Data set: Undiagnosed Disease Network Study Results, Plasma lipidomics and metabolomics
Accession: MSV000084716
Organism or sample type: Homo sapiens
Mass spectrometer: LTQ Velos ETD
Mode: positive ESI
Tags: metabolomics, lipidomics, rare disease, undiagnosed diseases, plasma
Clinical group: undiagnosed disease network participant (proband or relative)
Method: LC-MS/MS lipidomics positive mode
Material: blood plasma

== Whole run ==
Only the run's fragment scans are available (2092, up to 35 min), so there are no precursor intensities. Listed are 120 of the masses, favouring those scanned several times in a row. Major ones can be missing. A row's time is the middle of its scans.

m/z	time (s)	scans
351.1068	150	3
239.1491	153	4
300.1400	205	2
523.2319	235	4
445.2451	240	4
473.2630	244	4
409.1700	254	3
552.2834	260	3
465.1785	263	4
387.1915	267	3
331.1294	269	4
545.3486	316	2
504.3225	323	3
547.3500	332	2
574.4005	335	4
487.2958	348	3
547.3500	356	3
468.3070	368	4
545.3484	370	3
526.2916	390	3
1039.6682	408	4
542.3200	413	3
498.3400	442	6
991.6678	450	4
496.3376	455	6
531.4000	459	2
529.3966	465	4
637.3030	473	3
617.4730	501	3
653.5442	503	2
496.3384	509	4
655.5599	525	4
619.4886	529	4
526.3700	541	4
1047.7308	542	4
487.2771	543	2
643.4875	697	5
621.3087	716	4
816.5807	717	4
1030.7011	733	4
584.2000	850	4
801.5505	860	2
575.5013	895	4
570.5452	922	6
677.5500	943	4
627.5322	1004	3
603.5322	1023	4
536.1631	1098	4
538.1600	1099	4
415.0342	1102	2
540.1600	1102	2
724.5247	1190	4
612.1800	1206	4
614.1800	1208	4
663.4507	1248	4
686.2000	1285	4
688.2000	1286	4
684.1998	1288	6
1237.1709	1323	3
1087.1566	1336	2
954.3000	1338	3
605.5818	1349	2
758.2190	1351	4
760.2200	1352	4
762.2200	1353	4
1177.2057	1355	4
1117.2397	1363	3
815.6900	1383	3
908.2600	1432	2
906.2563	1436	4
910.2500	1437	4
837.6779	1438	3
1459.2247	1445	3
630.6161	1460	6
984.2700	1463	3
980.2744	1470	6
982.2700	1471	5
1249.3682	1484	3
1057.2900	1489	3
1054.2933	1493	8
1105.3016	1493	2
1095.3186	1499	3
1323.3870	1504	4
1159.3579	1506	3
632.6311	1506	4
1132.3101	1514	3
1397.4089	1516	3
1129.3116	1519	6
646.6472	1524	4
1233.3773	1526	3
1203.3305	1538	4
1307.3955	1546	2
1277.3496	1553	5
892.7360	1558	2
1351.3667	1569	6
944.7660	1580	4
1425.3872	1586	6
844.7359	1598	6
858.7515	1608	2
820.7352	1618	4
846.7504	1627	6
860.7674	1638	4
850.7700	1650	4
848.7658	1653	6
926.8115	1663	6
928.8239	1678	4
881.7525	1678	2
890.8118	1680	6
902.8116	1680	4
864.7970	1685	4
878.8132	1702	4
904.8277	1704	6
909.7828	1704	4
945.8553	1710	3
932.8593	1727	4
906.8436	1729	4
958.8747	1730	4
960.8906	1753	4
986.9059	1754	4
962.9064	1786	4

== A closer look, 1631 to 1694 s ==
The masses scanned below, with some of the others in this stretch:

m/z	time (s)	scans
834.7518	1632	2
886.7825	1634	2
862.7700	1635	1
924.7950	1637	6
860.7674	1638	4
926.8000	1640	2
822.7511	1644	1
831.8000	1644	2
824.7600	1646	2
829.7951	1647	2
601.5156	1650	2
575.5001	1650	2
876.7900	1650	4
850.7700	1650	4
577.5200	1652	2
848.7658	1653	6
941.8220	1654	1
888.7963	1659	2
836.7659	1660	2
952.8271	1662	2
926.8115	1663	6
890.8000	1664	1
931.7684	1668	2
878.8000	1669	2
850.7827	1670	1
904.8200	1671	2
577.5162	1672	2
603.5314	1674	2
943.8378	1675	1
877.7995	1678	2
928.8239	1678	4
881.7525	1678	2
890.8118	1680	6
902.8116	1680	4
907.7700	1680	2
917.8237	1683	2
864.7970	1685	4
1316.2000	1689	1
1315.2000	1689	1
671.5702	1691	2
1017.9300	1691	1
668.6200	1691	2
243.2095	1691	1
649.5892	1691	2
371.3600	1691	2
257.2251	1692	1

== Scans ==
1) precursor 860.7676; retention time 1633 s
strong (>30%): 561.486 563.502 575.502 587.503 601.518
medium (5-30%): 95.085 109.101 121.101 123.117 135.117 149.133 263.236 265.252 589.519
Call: Lipid: TG 51:3 (C54H98O6, [M+NH4]+).
Annotated peaks: 95.085 C7H11+; 109.101 C8H13+; 121.101 C9H13+; 123.117 C9H15+; 135.117 C10H15+; 149.133 C11H17+; 263.236 C18H31O+; 265.252 C18H33O+; 561.486 C36H65O4+; 563.502 C36H67O4+; 575.502 C37H67O4+; 587.503 C38H67O4+; 589.519 C38H69O4+; 601.518 C39H69O4+

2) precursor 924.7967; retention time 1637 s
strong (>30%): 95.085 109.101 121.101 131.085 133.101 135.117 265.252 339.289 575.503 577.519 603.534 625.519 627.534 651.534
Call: Lipid: TG 56:6 (C59H102O6, [M+NH4]+).
Annotated peaks: 95.085 C7H11+; 109.101 C8H13+; 121.101 C9H13+; 131.085 C10H11+; 133.101 C10H13+; 135.117 C10H15+; 265.252 C18H33O+; 339.289 C21H39O3+; 575.503 C37H67O4+; 577.519 C37H69O4+; 603.534 C39H71O4+; 625.519 C41H69O4+; 627.534 C41H71O4+; 651.534 C43H71O4+

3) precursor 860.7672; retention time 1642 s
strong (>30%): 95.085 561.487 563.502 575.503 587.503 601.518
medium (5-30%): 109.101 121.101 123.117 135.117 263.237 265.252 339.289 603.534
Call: triacylglycerol; TG 51:3; C54H98O6; [M+NH4]+.
Annotated peaks: 95.085 C7H11+; 109.101 C8H13+; 121.101 C9H13+; 123.117 C9H15+; 135.117 C10H15+; 263.237 C18H31O+; 265.252 C18H33O+; 339.289 C21H39O3+; 561.487 C36H65O4+; 563.502 C36H67O4+; 575.503 C37H67O4+; 587.503 C38H67O4+; 601.518 C39H69O4+; 603.534 C39H71O4+

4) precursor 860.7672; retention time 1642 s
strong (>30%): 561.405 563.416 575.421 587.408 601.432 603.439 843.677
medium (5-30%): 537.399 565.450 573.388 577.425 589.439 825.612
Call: Tentative composition C54H102NO6+. Much of the strong signal is not assigned to this ion.

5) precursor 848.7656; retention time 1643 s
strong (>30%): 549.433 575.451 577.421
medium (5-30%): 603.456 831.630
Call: Tentative composition C53H102NO6+. Much of the strong signal is not assigned to this ion.

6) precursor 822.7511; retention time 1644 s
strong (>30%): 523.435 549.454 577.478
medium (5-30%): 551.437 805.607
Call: Tentative composition C51H100NO6+. This scan alone may not settle the call. Much of the strong signal is not assigned to this ion.

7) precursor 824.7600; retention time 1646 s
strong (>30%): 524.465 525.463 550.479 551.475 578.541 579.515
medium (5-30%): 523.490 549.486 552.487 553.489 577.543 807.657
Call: Tentative composition C51H100NO6+. What was isolated is the M+2 isotope of that ion.

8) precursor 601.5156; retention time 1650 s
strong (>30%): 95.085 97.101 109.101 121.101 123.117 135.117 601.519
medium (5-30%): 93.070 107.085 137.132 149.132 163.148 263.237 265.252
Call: C39H69O4+; most likely C39H70O5 as [M+H-H2O]+. No structure assigned.
Annotated peaks: 93.070 C7H9+; 95.085 C7H11+; 97.101 C7H13+; 107.085 C8H11+; 109.101 C8H13+; 121.101 C9H13+; 123.117 C9H15+; 135.117 C10H15+; 137.132 C10H17+; 149.132 C11H17+; 163.148 C12H19+; 263.237 C18H31O+; 265.252 C18H33O+; 601.519 C39H69O4+ precursor

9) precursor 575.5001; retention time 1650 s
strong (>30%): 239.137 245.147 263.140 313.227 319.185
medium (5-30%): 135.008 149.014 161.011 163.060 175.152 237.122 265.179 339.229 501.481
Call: Ion formula C37H67O4+; adduct and structure open. This scan alone may not settle the call. Much of the strong signal is not assigned to this ion.

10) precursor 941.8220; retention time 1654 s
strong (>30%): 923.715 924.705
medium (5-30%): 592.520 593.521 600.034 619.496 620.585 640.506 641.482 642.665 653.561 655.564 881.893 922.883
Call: Ion formula C59H109N2O6+; adduct and structure open. This ion alone may not settle the call.

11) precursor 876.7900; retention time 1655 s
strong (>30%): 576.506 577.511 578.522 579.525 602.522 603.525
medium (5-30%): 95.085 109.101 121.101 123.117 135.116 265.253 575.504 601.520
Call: Tentative composition C55H104NO6+. What was isolated is the M+2 isotope of that ion.

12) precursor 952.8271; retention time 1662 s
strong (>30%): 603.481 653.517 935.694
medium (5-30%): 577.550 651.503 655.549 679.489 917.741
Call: Ion formula C61H110NO6+; adduct and structure open. This scan alone may not settle the call. Much of the strong signal is not assigned to this ion.

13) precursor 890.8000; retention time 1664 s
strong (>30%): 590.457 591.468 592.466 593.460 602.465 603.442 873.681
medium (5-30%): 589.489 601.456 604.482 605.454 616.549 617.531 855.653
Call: Tentative composition C56H106NO6+. What was isolated is the M+2 isotope of that ion.

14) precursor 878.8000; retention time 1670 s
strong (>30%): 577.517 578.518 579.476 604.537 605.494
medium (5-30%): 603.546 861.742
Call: Tentative composition C55H106NO6+. What was isolated is the M+2 isotope of that ion.

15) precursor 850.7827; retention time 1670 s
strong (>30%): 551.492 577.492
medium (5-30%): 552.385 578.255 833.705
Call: Ion formula C53H104NO6+; adduct and structure open. This scan alone may not settle the call. Much of the strong signal is not assigned to this ion.

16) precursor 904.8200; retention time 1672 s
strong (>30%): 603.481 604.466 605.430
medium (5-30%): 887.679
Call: Tentative composition C57H108NO6+. What was isolated is the M+2 isotope of that ion.

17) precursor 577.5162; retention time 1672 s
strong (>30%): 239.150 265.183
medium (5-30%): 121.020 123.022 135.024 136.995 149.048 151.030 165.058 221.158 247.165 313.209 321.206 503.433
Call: Ion formula C37H69O4+; adduct and structure open. This scan alone may not settle the call. Much of the strong signal is not assigned to this ion.

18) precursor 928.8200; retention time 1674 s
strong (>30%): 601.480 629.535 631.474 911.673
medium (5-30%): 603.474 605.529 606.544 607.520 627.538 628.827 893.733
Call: Tentative composition C59H108NO6+. Class: Glycerolipids. What was isolated is the M+2 isotope of that ion.

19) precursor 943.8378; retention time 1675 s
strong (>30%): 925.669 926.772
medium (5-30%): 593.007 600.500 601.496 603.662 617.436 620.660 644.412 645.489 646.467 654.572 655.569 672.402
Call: Ion formula C59H111N2O6+; adduct and structure open. This ion alone may not settle the call.

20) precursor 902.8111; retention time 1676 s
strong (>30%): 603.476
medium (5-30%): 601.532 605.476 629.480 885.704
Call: Tentative composition C57H108NO6+. This scan alone may not settle the call. Much of the strong signal is not assigned to this ion.

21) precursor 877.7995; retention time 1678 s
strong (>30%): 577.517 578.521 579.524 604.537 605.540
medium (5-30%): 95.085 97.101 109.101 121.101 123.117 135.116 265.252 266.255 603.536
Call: Tentative composition C55H106NO6+. What was isolated is the M+1 isotope of that ion.

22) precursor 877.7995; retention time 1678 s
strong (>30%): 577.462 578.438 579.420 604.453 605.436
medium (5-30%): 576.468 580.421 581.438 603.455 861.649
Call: Tentative composition C55H106NO6+. What was isolated is the M+1 isotope of that ion.

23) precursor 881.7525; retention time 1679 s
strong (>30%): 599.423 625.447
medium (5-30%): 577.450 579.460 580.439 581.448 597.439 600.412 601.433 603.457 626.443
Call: Ion formula C55H102NaO6+; adduct and structure open. This scan alone may not settle the call.

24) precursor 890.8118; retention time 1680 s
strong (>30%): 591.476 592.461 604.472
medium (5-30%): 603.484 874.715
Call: Tentative composition C56H108NO6+. Much of the strong signal is not assigned to this ion.

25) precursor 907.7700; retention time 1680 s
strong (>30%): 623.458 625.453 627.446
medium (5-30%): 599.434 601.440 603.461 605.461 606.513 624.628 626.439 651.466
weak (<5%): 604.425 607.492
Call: Ion formula C57H104NaO6+; adduct and structure open. This scan alone may not settle the call.

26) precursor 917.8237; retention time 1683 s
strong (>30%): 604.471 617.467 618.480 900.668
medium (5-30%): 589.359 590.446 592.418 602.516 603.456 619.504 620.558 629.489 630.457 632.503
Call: Tentative composition C57H109N2O6+. This ion alone may not settle the call. Much of the strong signal is not assigned to this ion.

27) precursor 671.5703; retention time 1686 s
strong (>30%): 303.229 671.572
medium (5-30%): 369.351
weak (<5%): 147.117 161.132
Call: Tentative: CE 18:2 (C45H76O2, [M+Na]+). Belongs to cholesteryl ester.
Annotated peaks: 161.132 C12H17+; 303.229 C18H32NaO2+; 369.351 C27H45+; 671.572 C45H76NaO2+ precursor

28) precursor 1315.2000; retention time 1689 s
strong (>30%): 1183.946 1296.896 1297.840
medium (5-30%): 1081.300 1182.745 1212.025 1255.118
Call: Tentative composition C90H156NO4+. This ion alone may not settle the call. Much of the strong signal is not assigned to this ion.

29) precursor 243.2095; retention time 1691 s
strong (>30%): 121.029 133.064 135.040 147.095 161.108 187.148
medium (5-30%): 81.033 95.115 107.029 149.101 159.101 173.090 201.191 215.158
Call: Ion formula C18H27+; adduct and structure open. This scan alone may not settle the call. Much of the strong signal is not assigned to this ion.

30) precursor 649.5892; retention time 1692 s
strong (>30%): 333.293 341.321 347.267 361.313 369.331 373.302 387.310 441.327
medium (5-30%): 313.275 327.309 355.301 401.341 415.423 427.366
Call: Elutes with scan 27, and the two masses fit one molecule, C45H76O2, as [M+Na]+ there and [M+H]+ here. That would make the ion C45H77O2+.

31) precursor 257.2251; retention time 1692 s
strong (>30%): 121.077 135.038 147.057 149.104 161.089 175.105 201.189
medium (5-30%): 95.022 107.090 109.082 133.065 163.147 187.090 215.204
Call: Ion formula C19H29+; adduct and structure open. This scan alone may not settle the call. Much of the strong signal is not assigned to this ion.

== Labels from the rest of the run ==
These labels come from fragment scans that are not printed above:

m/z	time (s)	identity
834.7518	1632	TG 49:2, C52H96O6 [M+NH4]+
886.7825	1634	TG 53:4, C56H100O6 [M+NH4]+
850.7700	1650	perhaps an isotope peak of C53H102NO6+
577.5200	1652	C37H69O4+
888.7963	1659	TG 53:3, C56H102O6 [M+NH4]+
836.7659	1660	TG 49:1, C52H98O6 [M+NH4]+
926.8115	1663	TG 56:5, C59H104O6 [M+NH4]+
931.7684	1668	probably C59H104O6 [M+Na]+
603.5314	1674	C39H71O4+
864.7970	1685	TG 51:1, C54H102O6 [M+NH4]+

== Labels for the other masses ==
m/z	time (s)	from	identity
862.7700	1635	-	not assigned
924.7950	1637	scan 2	TG 56:6, C59H102O6 [M+NH4]+
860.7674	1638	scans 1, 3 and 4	TG 51:3, C54H98O6 [M+NH4]+
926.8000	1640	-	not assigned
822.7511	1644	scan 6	tentatively C51H100NO6+ (the spectrum may be mixed)
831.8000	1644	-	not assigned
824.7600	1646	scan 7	perhaps an isotope peak of C51H100NO6+
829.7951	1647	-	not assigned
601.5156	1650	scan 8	probably C39H70O5 [M+H-H2O]+
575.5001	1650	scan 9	probably C37H67O4+ (the spectrum may be mixed)
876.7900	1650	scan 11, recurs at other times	perhaps an isotope peak of C55H104NO6+ (perhaps background, or a peak's tail)
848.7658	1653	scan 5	tentatively C53H102NO6+ (the spectrum may be mixed)
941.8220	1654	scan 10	probably C59H109N2O6+
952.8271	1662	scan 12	probably C61H110NO6+ (the spectrum may be mixed)
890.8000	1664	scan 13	perhaps an isotope peak of C56H106NO6+
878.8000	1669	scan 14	perhaps an isotope peak of C55H106NO6+
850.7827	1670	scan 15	probably C53H104NO6+ (the spectrum may be mixed)
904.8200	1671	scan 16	perhaps an isotope peak of C57H108NO6+
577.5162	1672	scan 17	probably C37H69O4+ (the spectrum may be mixed)
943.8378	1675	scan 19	probably C59H111N2O6+
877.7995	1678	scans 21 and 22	perhaps an isotope peak of C55H106NO6+
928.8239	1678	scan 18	perhaps an isotope peak of C59H108NO6+
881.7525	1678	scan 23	probably C55H102NaO6+
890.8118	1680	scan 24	tentatively C56H108NO6+ (the spectrum may be mixed)
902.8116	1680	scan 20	tentatively C57H108NO6+ (the spectrum may be mixed)
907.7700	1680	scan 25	probably C57H104NaO6+
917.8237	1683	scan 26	tentatively C57H109N2O6+ (the spectrum may be mixed)
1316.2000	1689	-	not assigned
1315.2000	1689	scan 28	tentatively C90H156NO4+ (the spectrum may be mixed)
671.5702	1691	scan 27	tentatively CE 18:2 or an isomer, C45H76O2 [M+Na]+
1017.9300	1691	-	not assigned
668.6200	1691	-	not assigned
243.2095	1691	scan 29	probably C18H27+ (the spectrum may be mixed)
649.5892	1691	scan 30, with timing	probably [M+H]+ of the molecule that gives 671.5702 (tentatively CE 18:2 or an isomer)
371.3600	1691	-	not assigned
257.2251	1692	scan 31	probably C19H29+ (the spectrum may be mixed)

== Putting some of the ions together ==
- At 1691 s, 2 masses probably come from one molecule, tentatively CE 18:2 or an isomer (C45H76O2): 671.5702 [M+Na]+ and 649.5892 [M+H]+.